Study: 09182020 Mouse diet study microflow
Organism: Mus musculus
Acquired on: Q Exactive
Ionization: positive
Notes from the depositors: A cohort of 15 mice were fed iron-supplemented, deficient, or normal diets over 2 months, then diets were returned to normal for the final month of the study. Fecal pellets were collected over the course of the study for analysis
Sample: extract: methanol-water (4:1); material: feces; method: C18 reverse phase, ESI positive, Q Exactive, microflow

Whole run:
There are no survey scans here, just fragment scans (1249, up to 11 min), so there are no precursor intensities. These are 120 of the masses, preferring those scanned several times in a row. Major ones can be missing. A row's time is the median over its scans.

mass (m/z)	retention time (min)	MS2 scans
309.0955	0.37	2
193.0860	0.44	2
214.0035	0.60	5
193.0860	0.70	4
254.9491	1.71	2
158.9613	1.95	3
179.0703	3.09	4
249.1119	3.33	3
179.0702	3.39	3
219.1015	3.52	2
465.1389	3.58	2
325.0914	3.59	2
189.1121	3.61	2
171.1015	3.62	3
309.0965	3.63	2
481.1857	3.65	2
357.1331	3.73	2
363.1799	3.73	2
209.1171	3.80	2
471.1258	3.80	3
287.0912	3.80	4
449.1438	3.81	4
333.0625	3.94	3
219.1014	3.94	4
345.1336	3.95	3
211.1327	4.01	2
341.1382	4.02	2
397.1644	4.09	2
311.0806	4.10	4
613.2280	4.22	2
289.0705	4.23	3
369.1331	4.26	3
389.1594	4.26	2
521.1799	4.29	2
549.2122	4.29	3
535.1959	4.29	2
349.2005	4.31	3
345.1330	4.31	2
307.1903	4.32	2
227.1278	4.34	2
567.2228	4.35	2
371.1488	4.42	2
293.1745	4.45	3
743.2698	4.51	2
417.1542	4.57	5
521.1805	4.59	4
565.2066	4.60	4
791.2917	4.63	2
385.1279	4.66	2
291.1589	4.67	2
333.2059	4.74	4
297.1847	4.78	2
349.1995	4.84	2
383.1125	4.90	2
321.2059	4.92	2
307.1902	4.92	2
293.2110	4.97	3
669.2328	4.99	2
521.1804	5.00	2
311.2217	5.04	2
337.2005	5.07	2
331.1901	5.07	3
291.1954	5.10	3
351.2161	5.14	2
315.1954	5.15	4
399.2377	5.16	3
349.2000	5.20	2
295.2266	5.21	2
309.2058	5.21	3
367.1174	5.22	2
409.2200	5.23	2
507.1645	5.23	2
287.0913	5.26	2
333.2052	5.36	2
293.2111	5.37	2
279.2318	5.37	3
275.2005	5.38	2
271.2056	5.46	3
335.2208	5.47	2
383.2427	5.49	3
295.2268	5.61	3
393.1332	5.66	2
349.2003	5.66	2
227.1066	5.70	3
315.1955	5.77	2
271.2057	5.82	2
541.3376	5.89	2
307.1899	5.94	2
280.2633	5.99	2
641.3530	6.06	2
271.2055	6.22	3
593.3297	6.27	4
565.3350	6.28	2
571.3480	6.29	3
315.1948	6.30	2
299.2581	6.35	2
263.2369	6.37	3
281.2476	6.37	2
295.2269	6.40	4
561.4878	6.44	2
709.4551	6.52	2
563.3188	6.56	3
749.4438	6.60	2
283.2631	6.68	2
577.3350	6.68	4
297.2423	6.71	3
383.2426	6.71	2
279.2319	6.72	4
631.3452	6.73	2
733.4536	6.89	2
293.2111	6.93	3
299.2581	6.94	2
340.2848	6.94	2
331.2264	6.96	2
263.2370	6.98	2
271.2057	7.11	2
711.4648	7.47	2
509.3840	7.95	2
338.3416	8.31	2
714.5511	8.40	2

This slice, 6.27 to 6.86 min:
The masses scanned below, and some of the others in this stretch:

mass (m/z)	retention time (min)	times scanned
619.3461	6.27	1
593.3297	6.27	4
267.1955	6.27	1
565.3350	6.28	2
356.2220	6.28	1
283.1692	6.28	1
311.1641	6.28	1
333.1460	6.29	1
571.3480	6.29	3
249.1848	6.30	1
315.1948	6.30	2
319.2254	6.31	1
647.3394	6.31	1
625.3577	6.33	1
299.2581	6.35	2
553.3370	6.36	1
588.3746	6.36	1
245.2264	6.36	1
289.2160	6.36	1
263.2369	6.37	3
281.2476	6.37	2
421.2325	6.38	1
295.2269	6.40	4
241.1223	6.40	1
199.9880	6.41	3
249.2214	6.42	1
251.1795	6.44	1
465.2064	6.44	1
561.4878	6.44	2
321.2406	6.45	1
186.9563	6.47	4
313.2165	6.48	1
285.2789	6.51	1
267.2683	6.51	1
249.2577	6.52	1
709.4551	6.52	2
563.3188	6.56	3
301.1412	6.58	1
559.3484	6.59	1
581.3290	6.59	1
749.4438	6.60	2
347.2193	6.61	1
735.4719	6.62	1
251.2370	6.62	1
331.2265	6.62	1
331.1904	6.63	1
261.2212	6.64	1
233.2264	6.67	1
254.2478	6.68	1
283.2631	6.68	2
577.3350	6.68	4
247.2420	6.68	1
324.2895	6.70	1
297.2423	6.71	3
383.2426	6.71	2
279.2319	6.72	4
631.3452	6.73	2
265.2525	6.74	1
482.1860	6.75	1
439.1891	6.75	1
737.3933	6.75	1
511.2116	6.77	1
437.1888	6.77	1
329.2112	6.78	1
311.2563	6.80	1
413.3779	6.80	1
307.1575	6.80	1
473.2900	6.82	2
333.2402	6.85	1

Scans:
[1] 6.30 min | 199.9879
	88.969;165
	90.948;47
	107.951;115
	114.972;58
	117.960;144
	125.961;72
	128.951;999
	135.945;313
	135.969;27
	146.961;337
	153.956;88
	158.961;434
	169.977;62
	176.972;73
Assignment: Likely inorganic or metal-containing ion. (p = 0.80)

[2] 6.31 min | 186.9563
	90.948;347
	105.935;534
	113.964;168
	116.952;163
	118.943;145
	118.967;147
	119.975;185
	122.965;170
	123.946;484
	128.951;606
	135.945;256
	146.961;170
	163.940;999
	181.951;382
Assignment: Likely inorganic or metal-containing ion. (p = 0.80)

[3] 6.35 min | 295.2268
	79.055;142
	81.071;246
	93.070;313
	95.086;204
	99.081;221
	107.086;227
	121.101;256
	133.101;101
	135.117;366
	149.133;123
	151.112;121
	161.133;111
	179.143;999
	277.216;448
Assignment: [M+H]+ of FA 18:3;O, C18H30O3; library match, given at the level the spectrum supports.
Annotated peaks: m/z 79.055 C6H7+ | m/z 81.071 C6H9+ | m/z 93.070 C7H9+ | m/z 95.086 C7H11+ | m/z 99.081 C6H11O+ | m/z 107.086 C8H11+ | m/z 121.101 C9H13+ | m/z 133.101 C10H13+ | m/z 135.117 C10H15+ | m/z 149.133 C11H17+ | m/z 151.112 C10H15O+ | m/z 161.133 C12H17+ | m/z 179.143 C12H19O+ | m/z 277.216 C18H29O2+ (H2O lost)

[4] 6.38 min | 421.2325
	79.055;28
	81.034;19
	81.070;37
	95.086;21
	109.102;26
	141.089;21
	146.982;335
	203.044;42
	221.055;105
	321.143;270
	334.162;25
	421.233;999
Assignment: Ion C18H39NaO7P+, likely [M+Na]+ of C18H39O7P; structure open. (p = 0.99).
Annotated peaks: m/z 79.055 C6H7+ | m/z 81.034 C5H5O+ | m/z 81.070 C6H9+ | m/z 95.086 C7H11+ | m/z 109.102 C8H13+ | m/z 141.089 C6H14NaO2+ | m/z 146.982 C2H5NaO4P+ | m/z 203.044 C6H13NaO4P+ | m/z 221.055 C6H15NaO5P+ | m/z 421.233 precursor
Ranked candidates for C18H39O7P [M+Na]+: Tri(butoxyethyl)phosphate, CCCCOCCOP(=O)(OCCOCCCC)OCCOCCCC (0.17) | not listed (0.83)

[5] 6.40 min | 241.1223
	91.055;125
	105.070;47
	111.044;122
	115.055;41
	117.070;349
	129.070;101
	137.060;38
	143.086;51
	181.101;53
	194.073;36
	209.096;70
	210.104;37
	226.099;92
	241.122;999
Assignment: Ion formula C16H17O2+; adduct and structure open. (p = 1.00).
Annotated peaks: m/z 91.055 C7H7+ | m/z 105.070 C8H9+ | m/z 111.044 C6H7O2+ | m/z 115.055 C9H7+ | m/z 117.070 C9H9+ | m/z 129.070 C10H9+ | m/z 137.060 C8H9O2+ | m/z 143.086 C11H11+ (C5H6O2 lost) | m/z 181.101 C14H13+ (C2H4O2 lost) | m/z 194.073 C14H10O+• | m/z 209.096 C15H13O+ (CH4O lost) | m/z 210.104 C15H14O+• | m/z 226.099 C15H14O2+• | m/z 241.122 precursor

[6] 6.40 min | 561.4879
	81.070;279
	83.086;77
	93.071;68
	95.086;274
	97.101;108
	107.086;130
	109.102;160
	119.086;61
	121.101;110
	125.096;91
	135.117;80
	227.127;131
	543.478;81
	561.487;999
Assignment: Ion formula C36H65O4+; adduct and structure open. (p = 1.00).
Annotated peaks: m/z 81.070 C6H9+ | m/z 83.086 C6H11+ | m/z 93.071 C7H9+ | m/z 95.086 C7H11+ | m/z 97.101 C7H13+ | m/z 107.086 C8H11+ | m/z 109.102 C8H13+ | m/z 119.086 C9H11+ | m/z 121.101 C9H13+ | m/z 125.096 C8H13O+ | m/z 135.117 C10H15+ | m/z 543.478 C36H63O3+ (H2O lost) | m/z 561.487 precursor

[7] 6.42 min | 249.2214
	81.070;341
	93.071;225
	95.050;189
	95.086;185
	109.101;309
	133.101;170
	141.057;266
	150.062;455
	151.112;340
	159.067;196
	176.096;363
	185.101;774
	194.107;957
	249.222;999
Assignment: Ion formula C17H29O+; adduct and structure open.

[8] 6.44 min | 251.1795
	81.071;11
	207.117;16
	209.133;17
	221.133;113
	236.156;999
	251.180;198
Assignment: Best ion formula, uncertain: C19H23+. (p = 0.76).
Annotated peaks: m/z 221.133 C17H17+ (C2H6 lost) | m/z 236.156 C18H20+• | m/z 251.180 precursor

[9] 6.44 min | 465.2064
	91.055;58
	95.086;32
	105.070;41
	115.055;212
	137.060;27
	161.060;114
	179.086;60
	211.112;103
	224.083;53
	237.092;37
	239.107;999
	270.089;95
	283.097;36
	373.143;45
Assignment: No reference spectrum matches. Ranked ion formulas (unconfirmed): C31H29O4+ 0.71. Top candidate: [M+H]+ of C31H28O4. Under C31H29O4+: assigned ions: 239.107 C16H15O2+, 211.112 C15H15O+, 179.086 C14H11+, 161.060 C10H9O2+, 115.055 C9H7+, 105.070 C8H9+, 91.055 C7H7+.

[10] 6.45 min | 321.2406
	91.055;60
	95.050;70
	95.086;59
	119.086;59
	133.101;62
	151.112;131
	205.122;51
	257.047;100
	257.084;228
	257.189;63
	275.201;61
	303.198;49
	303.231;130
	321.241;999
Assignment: Best ion formula, uncertain: C18H34NaO3+. Another ion of the same compound would help confirm this. (p = 0.89).
Annotated peaks: m/z 91.055 C7H7+ | m/z 95.050 C6H7O+ | m/z 95.086 C7H11+ | m/z 119.086 C9H11+ | m/z 133.101 C10H13+ | m/z 151.112 C10H15O+ | m/z 303.231 C18H32NaO2+ (H2O lost) | m/z 321.241 precursor

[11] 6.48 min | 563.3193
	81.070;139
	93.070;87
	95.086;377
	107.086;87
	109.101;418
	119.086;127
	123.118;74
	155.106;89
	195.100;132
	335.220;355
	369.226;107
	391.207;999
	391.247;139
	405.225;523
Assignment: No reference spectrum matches. No confident formula. Low-mass fragments fit 119.086 C9H11+, 109.101 C8H13+, 95.086 C7H11+, 93.070 C7H9+, 81.070 C6H9+.

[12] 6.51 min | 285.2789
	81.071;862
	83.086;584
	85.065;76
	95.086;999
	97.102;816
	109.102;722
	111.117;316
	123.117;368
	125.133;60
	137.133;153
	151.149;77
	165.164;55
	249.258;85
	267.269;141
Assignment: Ion formula C18H37O2+; adduct and structure open. (p = 1.00).
Annotated peaks: m/z 81.071 C6H9+ | m/z 83.086 C6H11+ | m/z 85.065 C5H9O+ | m/z 95.086 C7H11+ | m/z 97.102 C7H13+ | m/z 109.102 C8H13+ | m/z 111.117 C8H15+ | m/z 123.117 C9H15+ | m/z 125.133 C9H17+ | m/z 137.133 C10H17+ | m/z 151.149 C11H19+ | m/z 249.258 C18H33+ (2 H2O lost) | m/z 267.269 C18H35O+ (H2O lost)

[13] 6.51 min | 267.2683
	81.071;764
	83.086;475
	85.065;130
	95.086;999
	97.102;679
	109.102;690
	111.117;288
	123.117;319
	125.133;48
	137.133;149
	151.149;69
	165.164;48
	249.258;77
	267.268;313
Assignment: Ion formula C18H35O+; adduct and structure open. (p = 1.00).
Annotated peaks: m/z 81.071 C6H9+ | m/z 83.086 C6H11+ | m/z 85.065 C5H9O+ | m/z 95.086 C7H11+ | m/z 97.102 C7H13+ | m/z 109.102 C8H13+ | m/z 111.117 C8H15+ | m/z 123.117 C9H15+ | m/z 125.133 C9H17+ | m/z 137.133 C10H17+ | m/z 151.149 C11H19+ | m/z 165.164 C12H21+ | m/z 249.258 C18H33+ (H2O lost) | m/z 267.268 precursor

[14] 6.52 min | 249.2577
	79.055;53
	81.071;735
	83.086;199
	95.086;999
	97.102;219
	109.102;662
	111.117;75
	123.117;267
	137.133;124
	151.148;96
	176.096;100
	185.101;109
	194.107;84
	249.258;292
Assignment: Ion formula C18H33+; adduct and structure open. (p = 1.00).
Annotated peaks: m/z 79.055 C6H7+ | m/z 81.071 C6H9+ | m/z 83.086 C6H11+ | m/z 95.086 C7H11+ | m/z 97.102 C7H13+ | m/z 109.102 C8H13+ | m/z 111.117 C8H15+ | m/z 123.117 C9H15+ | m/z 137.133 C10H17+ | m/z 151.148 C11H19+ (C7H14 lost) | m/z 249.258 precursor

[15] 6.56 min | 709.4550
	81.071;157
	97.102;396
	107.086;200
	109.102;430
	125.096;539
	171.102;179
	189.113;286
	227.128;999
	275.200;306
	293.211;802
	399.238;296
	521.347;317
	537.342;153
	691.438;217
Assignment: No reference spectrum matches. Ranked ion formulas (unconfirmed): C38H66N2O8P+ 0.15. Low-mass fragments fit 171.102 C9H15O3+, 125.096 C8H13O+, 109.102 C8H13+, 107.086 C8H11+, 97.102 C7H13+.

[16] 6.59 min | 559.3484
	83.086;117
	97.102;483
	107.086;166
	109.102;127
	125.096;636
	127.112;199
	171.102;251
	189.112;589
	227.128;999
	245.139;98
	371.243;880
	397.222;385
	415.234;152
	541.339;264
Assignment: Best ion formula, uncertain: C29H51O10+.
Annotated peaks: m/z 83.086 C6H11+ | m/z 97.102 C7H13+ | m/z 107.086 C8H11+ | m/z 109.102 C8H13+ | m/z 125.096 C8H13O+ | m/z 127.112 C8H15O+ | m/z 171.102 C9H15O3+ | m/z 189.112 C9H17O4+ | m/z 227.128 C12H19O4+ | m/z 245.139 C12H21O5+ | m/z 371.243 C20H35O6+ | m/z 397.222 C21H33O7+ | m/z 415.234 C21H35O8+ | m/z 541.339 C29H49O9+ (H2O lost)

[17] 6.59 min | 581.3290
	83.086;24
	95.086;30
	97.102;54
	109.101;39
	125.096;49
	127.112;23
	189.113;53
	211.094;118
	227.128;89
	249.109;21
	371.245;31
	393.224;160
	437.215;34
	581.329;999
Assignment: Ion formula C29H50NaO10+; adduct and structure open. (p = 0.99).
Annotated peaks: m/z 83.086 C6H11+ | m/z 95.086 C7H11+ | m/z 97.102 C7H13+ | m/z 109.101 C8H13+ | m/z 125.096 C8H13O+ | m/z 127.112 C8H15O+ | m/z 189.113 C9H17O4+ | m/z 211.094 C9H16NaO4+ | m/z 227.128 C12H19O4+ | m/z 437.215 C21H34NaO8+ | m/z 581.329 precursor

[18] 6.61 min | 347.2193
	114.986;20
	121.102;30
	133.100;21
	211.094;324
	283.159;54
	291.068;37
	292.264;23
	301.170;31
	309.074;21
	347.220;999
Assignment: Ion formula C19H32NaO4+; adduct and structure open. Another ion of the same compound would help confirm this. (p = 0.95).
Annotated peaks: m/z 121.102 C9H13+ | m/z 211.094 C9H16NaO4+ | m/z 347.220 precursor

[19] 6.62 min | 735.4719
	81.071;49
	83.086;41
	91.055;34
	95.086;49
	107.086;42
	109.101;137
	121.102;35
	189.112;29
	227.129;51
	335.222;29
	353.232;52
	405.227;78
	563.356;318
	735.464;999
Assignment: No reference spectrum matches. No confident formula. Low-mass fragments fit 109.101 C8H13+, 107.086 C8H11+, 95.086 C7H11+, 91.055 C7H7+, 83.086 C6H11+.

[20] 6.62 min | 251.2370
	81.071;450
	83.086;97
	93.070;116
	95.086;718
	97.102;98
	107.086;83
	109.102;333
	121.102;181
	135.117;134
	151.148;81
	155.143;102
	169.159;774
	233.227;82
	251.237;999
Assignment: Ion formula C17H31O+; adduct and structure open. (p = 0.99).
Annotated peaks: m/z 81.071 C6H9+ | m/z 83.086 C6H11+ | m/z 93.070 C7H9+ | m/z 95.086 C7H11+ | m/z 97.102 C7H13+ | m/z 107.086 C8H11+ | m/z 109.102 C8H13+ | m/z 121.102 C9H13+ | m/z 135.117 C10H15+ | m/z 151.148 C11H19+ | m/z 155.143 C10H19O+ (C7H12 lost) | m/z 169.159 C11H21O+ (C6H10 lost) | m/z 233.227 C17H29+ (H2O lost) | m/z 251.237 precursor

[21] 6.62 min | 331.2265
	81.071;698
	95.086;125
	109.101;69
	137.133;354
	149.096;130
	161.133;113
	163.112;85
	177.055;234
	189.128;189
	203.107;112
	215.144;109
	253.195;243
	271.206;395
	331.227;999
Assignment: Ion formula C21H31O3+; adduct and structure open. (p = 1.00). Likely class: Prenol lipids.
Annotated peaks: m/z 81.071 C6H9+ | m/z 95.086 C7H11+ | m/z 109.101 C8H13+ | m/z 137.133 C10H17+ | m/z 149.096 C10H13O+ | m/z 161.133 C12H17+ | m/z 163.112 C11H15O+ | m/z 177.055 C10H9O3+ | m/z 189.128 C13H17O+ | m/z 203.107 C13H15O2+ | m/z 215.144 C15H19O+ | m/z 253.195 C19H25+ (C2H6O3 lost) | m/z 271.206 C19H27O+ (C2H4O2 lost) | m/z 331.227 precursor

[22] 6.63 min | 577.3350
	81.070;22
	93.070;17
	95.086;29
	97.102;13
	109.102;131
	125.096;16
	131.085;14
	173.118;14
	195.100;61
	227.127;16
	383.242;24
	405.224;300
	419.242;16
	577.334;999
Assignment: Ion formula C30H50NaO9+; adduct and structure open.

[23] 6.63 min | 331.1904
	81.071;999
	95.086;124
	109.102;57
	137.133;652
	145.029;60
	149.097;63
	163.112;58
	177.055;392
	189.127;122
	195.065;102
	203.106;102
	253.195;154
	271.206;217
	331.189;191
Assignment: Likely COc1cc(C=CC(=O)OC2CC3CCC2(C)C3(C)C)ccc1O or a close isomer (C20H26O4, [M+H]+). (p = 0.76).
Annotated peaks: m/z 81.071 C6H9+ | m/z 95.086 C7H11+ | m/z 109.102 C8H13+ | m/z 137.133 C10H17+ | m/z 145.029 C9H5O2+ | m/z 149.097 C10H13O+ | m/z 163.112 C11H15O+ | m/z 177.055 C10H9O3+ | m/z 189.127 C13H17O+ | m/z 195.065 C10H11O4+ | m/z 203.106 C13H15O2+ | m/z 253.195 C19H25+ (CH2O4 lost) | m/z 331.189 precursor

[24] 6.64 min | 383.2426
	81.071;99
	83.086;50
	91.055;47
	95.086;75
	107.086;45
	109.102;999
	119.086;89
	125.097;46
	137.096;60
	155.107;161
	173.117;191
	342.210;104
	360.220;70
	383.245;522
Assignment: Best ion formula, uncertain: C21H35O6+. This spectrum alone may not be enough to confirm it. (p = 0.56).
Annotated peaks: m/z 81.071 C6H9+ | m/z 83.086 C6H11+ | m/z 91.055 C7H7+ | m/z 95.086 C7H11+ | m/z 107.086 C8H11+ | m/z 109.102 C8H13+ | m/z 119.086 C9H11+ | m/z 125.097 C8H13O+ | m/z 137.096 C9H13O+ | m/z 155.107 C9H15O2+ | m/z 173.117 C9H17O3+ | m/z 383.245 precursor

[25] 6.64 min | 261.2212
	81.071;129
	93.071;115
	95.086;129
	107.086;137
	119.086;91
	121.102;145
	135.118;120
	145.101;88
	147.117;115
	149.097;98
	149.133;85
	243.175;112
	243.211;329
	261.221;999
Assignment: A weak lead: FA 18:3, C18H30O2, [M+H-H2O]+. (p = 0.53).
Annotated peaks: m/z 81.071 C6H9+ | m/z 93.071 C7H9+ | m/z 95.086 C7H11+ | m/z 107.086 C8H11+ | m/z 119.086 C9H11+ | m/z 121.102 C9H13+ | m/z 135.118 C10H15+ | m/z 145.101 C11H13+ | m/z 147.117 C11H15+ | m/z 149.097 C10H13O+ | m/z 149.133 C11H17+ | m/z 243.211 C18H27+ (H2O lost) | m/z 261.221 precursor

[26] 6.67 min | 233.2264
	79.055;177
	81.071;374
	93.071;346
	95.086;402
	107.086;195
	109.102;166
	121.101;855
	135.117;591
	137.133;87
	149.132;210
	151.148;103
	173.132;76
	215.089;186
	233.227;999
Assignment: Ion formula C17H29+; adduct and structure open. (p = 1.00).
Annotated peaks: m/z 79.055 C6H7+ | m/z 81.071 C6H9+ | m/z 93.071 C7H9+ | m/z 95.086 C7H11+ | m/z 107.086 C8H11+ | m/z 109.102 C8H13+ | m/z 121.101 C9H13+ | m/z 135.117 C10H15+ (C7H14 lost) | m/z 137.133 C10H17+ (C7H12 lost) | m/z 149.132 C11H17+ (C6H12 lost) | m/z 151.148 C11H19+ (C6H10 lost) | m/z 233.227 precursor

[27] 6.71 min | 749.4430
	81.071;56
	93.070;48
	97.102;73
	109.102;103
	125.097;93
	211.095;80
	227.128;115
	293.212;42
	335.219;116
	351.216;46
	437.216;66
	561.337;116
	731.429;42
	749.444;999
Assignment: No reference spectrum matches. No confident formula. Low-mass fragments fit 125.097 C8H13O+, 109.102 C8H13+, 97.102 C7H13+, 93.070 C7H9+.

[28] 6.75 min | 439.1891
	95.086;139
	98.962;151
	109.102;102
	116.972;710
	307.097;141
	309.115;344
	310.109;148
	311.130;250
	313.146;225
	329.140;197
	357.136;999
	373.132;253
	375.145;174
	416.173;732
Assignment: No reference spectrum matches. No confident formula. Low-mass fragments fit 109.102 C8H13+, 95.086 C7H11+.

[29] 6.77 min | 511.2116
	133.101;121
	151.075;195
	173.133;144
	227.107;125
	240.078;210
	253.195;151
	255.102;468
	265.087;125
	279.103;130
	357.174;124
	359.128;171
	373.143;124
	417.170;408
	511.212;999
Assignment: Likely COc1cc(C=Cc2ccc3c(c2)C(c2cc(OC)cc(OC)c2)C(c2ccc(O)cc2)O3)cc(OC)c1 or a close isomer (C32H30O6, [M+H]+). (p = 0.85).
Annotated peaks: m/z 133.101 C10H13+ | m/z 151.075 C9H11O2+ | m/z 173.133 C13H17+ | m/z 227.107 C15H15O2+ | m/z 240.078 C15H12O3+• | m/z 255.102 C16H15O3+ | m/z 265.087 C17H13O3+ | m/z 359.128 C23H19O4+ | m/z 373.143 C24H21O4+ | m/z 417.170 C26H25O5+ (C6H6O lost) | m/z 511.212 precursor
Ranked candidates for C32H30O6 [M+H]+: COc1cc(C=Cc2ccc3c(c2)C(c2cc(OC)cc(OC)c2)C(c2ccc(O)cc2)O3)cc(OC)c1 (0.45) | COc1ccc(C=Cc2ccc3c(c2)C(c2ccc(OC)c(OC)c2)C(c2ccc(O)cc2)O3)cc1OC (0.04) | COc1cc(C=Cc2ccc3c(c2)C(c2ccc(O)cc2)C(c2cc(OC)cc(OC)c2)O3)cc(OC)c1 (in silico) (0.04) | not listed (0.47)

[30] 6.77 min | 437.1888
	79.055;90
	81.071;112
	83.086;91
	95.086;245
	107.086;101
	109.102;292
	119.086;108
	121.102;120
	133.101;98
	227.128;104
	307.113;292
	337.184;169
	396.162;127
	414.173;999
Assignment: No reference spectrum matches. No confident formula. Low-mass fragments fit 121.102 C9H13+, 119.086 C9H11+, 109.102 C8H13+, 107.086 C8H11+, 95.086 C7H11+, 83.086 C6H11+.

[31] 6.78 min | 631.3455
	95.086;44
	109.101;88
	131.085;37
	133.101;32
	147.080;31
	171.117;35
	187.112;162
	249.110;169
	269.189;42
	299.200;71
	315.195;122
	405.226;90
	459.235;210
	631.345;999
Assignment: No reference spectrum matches. No confident formula. Low-mass fragments fit 171.117 C13H15+, 147.080 C10H11O+, 133.101 C10H13+, 109.101 C8H13+, 95.086 C7H11+.

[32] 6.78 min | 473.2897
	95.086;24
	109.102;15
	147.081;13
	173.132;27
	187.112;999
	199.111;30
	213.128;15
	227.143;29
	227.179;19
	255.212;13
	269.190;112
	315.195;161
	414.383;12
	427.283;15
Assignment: Precursor ion composition C28H41O6+; no structure assigned.
Annotated peaks: m/z 187.112 C13H15O+ | m/z 269.190 C19H25O+ | m/z 315.195 C20H27O3+

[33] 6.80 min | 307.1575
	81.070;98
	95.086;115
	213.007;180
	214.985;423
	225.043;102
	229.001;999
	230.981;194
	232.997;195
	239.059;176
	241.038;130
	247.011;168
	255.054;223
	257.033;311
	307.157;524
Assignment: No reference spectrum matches. No confident formula. Low-mass fragments fit 95.086 C7H11+, 81.070 C6H9+.

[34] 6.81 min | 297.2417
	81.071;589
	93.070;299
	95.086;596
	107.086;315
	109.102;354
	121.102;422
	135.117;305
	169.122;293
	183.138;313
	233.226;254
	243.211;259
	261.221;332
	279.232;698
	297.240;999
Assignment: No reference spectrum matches. No confident formula. Neutral losses: H2O to 279.232, 2 H2O to 261.221, 3 H2O to 243.211, CH2O2 + H2O to 233.226. Low-mass fragments fit 169.122 C10H17O2+, 135.117 C10H15+, 121.102 C9H13+, 109.102 C8H13+, 107.086 C8H11+, 95.086 C7H11+, 93.070 C7H9+.

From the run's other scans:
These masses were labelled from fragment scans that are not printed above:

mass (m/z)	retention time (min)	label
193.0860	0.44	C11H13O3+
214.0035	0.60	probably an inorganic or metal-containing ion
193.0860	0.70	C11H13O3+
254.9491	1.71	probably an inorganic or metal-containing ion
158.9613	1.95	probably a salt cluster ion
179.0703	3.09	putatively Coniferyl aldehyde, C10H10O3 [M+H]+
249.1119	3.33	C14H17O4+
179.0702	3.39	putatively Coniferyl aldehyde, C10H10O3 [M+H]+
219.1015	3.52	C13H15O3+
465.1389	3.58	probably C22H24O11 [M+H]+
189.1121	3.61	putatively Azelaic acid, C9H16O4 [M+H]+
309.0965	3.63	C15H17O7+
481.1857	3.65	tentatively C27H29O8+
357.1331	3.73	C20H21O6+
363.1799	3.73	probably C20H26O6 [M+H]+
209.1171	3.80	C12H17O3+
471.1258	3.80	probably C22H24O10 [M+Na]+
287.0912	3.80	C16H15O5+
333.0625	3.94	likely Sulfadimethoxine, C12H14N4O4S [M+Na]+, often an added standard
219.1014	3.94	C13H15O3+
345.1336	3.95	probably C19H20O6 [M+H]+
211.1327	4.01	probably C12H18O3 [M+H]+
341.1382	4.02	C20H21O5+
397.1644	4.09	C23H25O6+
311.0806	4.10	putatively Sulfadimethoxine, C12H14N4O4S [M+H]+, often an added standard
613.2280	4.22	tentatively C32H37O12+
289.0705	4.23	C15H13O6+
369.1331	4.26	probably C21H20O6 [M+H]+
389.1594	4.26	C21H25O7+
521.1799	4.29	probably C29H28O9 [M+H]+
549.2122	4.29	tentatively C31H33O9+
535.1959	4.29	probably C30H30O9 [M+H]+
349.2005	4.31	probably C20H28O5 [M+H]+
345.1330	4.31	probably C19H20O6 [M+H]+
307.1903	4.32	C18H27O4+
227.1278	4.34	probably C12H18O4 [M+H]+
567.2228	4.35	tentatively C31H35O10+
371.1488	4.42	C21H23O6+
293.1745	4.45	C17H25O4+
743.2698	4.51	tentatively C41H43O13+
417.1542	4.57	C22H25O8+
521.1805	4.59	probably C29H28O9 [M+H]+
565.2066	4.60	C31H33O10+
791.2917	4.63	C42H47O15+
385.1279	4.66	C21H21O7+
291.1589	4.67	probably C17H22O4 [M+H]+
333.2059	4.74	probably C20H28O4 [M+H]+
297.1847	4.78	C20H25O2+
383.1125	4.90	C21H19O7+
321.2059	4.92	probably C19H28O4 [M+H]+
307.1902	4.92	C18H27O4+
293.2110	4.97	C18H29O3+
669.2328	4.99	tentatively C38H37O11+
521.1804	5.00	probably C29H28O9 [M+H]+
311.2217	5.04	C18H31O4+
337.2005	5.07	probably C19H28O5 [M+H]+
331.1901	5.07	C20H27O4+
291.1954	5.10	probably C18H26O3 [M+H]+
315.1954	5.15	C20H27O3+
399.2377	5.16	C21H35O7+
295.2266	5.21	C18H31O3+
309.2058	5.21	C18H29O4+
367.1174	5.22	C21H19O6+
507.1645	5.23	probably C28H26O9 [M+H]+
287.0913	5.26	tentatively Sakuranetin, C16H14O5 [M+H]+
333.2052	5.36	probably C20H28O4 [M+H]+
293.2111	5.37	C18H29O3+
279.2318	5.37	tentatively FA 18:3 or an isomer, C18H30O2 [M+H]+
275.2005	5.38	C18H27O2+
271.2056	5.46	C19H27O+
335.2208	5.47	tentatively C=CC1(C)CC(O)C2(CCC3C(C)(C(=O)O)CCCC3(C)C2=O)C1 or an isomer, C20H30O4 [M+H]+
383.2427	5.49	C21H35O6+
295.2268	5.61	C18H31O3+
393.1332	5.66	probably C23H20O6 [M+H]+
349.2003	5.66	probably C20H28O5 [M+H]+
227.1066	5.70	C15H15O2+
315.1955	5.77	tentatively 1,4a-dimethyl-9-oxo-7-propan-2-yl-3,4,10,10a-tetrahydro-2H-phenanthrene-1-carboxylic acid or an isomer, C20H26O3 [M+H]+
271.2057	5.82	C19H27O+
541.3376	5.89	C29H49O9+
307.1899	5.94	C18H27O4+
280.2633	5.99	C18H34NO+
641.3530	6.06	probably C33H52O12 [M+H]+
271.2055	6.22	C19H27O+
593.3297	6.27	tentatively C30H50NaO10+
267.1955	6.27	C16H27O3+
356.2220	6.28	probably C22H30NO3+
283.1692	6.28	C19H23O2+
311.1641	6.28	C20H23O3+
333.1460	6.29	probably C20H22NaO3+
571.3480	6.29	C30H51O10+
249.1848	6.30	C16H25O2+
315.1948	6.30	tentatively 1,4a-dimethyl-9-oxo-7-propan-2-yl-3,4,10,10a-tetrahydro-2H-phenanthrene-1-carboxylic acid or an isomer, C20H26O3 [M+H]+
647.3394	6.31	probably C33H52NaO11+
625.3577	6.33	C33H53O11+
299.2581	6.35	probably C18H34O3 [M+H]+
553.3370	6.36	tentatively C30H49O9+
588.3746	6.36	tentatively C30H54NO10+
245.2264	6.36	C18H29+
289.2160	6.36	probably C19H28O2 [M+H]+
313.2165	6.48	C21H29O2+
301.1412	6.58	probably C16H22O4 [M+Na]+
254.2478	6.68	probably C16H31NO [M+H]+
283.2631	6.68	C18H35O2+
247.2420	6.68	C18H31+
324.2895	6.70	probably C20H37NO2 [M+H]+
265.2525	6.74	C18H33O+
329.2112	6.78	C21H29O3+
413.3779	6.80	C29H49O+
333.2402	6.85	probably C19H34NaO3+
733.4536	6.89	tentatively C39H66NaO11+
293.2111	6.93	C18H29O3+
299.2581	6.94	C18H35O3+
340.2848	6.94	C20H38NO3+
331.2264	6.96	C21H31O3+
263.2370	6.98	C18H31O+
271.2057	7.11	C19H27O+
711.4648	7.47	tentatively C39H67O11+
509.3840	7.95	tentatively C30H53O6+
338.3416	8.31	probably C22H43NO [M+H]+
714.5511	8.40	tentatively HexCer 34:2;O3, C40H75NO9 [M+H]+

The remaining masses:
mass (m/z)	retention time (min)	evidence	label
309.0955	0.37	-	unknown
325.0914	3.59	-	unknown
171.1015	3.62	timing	probably [M+H-H2O]+ of the molecule that gives 189.1121 (putatively Azelaic acid)
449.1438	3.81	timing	probably [M+H]+ of the molecule that gives 471.1258 (C22H24O10)
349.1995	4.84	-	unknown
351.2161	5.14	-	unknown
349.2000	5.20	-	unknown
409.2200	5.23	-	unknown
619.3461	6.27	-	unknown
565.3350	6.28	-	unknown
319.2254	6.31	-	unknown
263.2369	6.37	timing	probably [M+H-2H2O]+ of the molecule that gives 299.2581 (C18H34O3)
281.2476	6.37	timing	probably [M+H-H2O]+ of the molecule that gives 299.2581 (C18H34O3)
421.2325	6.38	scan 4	probably C18H39O7P [M+Na]+
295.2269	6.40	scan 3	putatively FA 18:3;O, C18H30O3 [M+H]+
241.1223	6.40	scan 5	C16H17O2+
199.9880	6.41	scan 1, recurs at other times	probably an inorganic or metal-containing ion (perhaps background, or a peak's tail)
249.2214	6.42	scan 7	probably C17H29O+
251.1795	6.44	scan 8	tentatively C19H23+
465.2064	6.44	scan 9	unknown
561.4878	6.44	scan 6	C36H65O4+
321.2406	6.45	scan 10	tentatively C18H34NaO3+
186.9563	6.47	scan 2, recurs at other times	probably an inorganic or metal-containing ion (perhaps background, or a peak's tail)
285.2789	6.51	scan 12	C18H37O2+
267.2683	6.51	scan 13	C18H35O+
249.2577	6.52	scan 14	C18H33+
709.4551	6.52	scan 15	unknown
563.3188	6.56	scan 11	unknown
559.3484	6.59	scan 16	tentatively C29H51O10+
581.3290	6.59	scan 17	C29H50NaO10+
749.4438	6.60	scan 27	unknown
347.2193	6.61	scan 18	probably C19H32NaO4+
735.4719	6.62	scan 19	unknown
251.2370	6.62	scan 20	C17H31O+
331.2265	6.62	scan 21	C21H31O3+
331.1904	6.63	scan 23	likely COc1cc(C=CC(=O)OC2CC3CCC2(C)C3(C)C)ccc1O or an isomer, C20H26O4 [M+H]+
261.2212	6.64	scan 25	tentatively FA 18:3, C18H30O2 [M+H-H2O]+
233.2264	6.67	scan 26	C17H29+
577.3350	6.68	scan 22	probably C30H50NaO9+
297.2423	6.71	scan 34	unknown
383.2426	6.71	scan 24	tentatively C21H35O6+
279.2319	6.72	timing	probably [M+H]+ of the molecule that gives 261.2212 (tentatively FA 18:3)
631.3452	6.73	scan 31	unknown
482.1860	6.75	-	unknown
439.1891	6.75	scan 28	unknown
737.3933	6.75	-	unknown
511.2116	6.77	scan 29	likely COc1cc(C=Cc2ccc3c(c2)C(c2cc(OC)cc(OC)c2)C(c2ccc(O)cc2)O3)cc(OC)c1 or an isomer, C32H30O6 [M+H]+
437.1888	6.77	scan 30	unknown
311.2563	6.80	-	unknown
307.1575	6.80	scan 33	unknown
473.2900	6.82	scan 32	C28H41O6+

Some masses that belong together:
- At 3.61 min, 2 masses probably come from one molecule, putatively Azelaic acid (C9H16O4): 189.1121 [M+H]+ and 171.1015 [M+H-H2O]+.
- At 3.80 min, 2 masses probably come from one molecule, C22H24O10: 471.1258 [M+Na]+ and 449.1438 [M+H]+.
- At 6.35 min, 3 masses probably come from one molecule, C18H34O3: 299.2581 [M+H]+, 281.2476 [M+H-H2O]+ and 263.2369 [M+H-2H2O]+.
- At 6.64 min, 2 masses probably come from one molecule, tentatively FA 18:3 (C18H30O2): 261.2212 [M+H-H2O]+ and 279.2319 [M+H]+.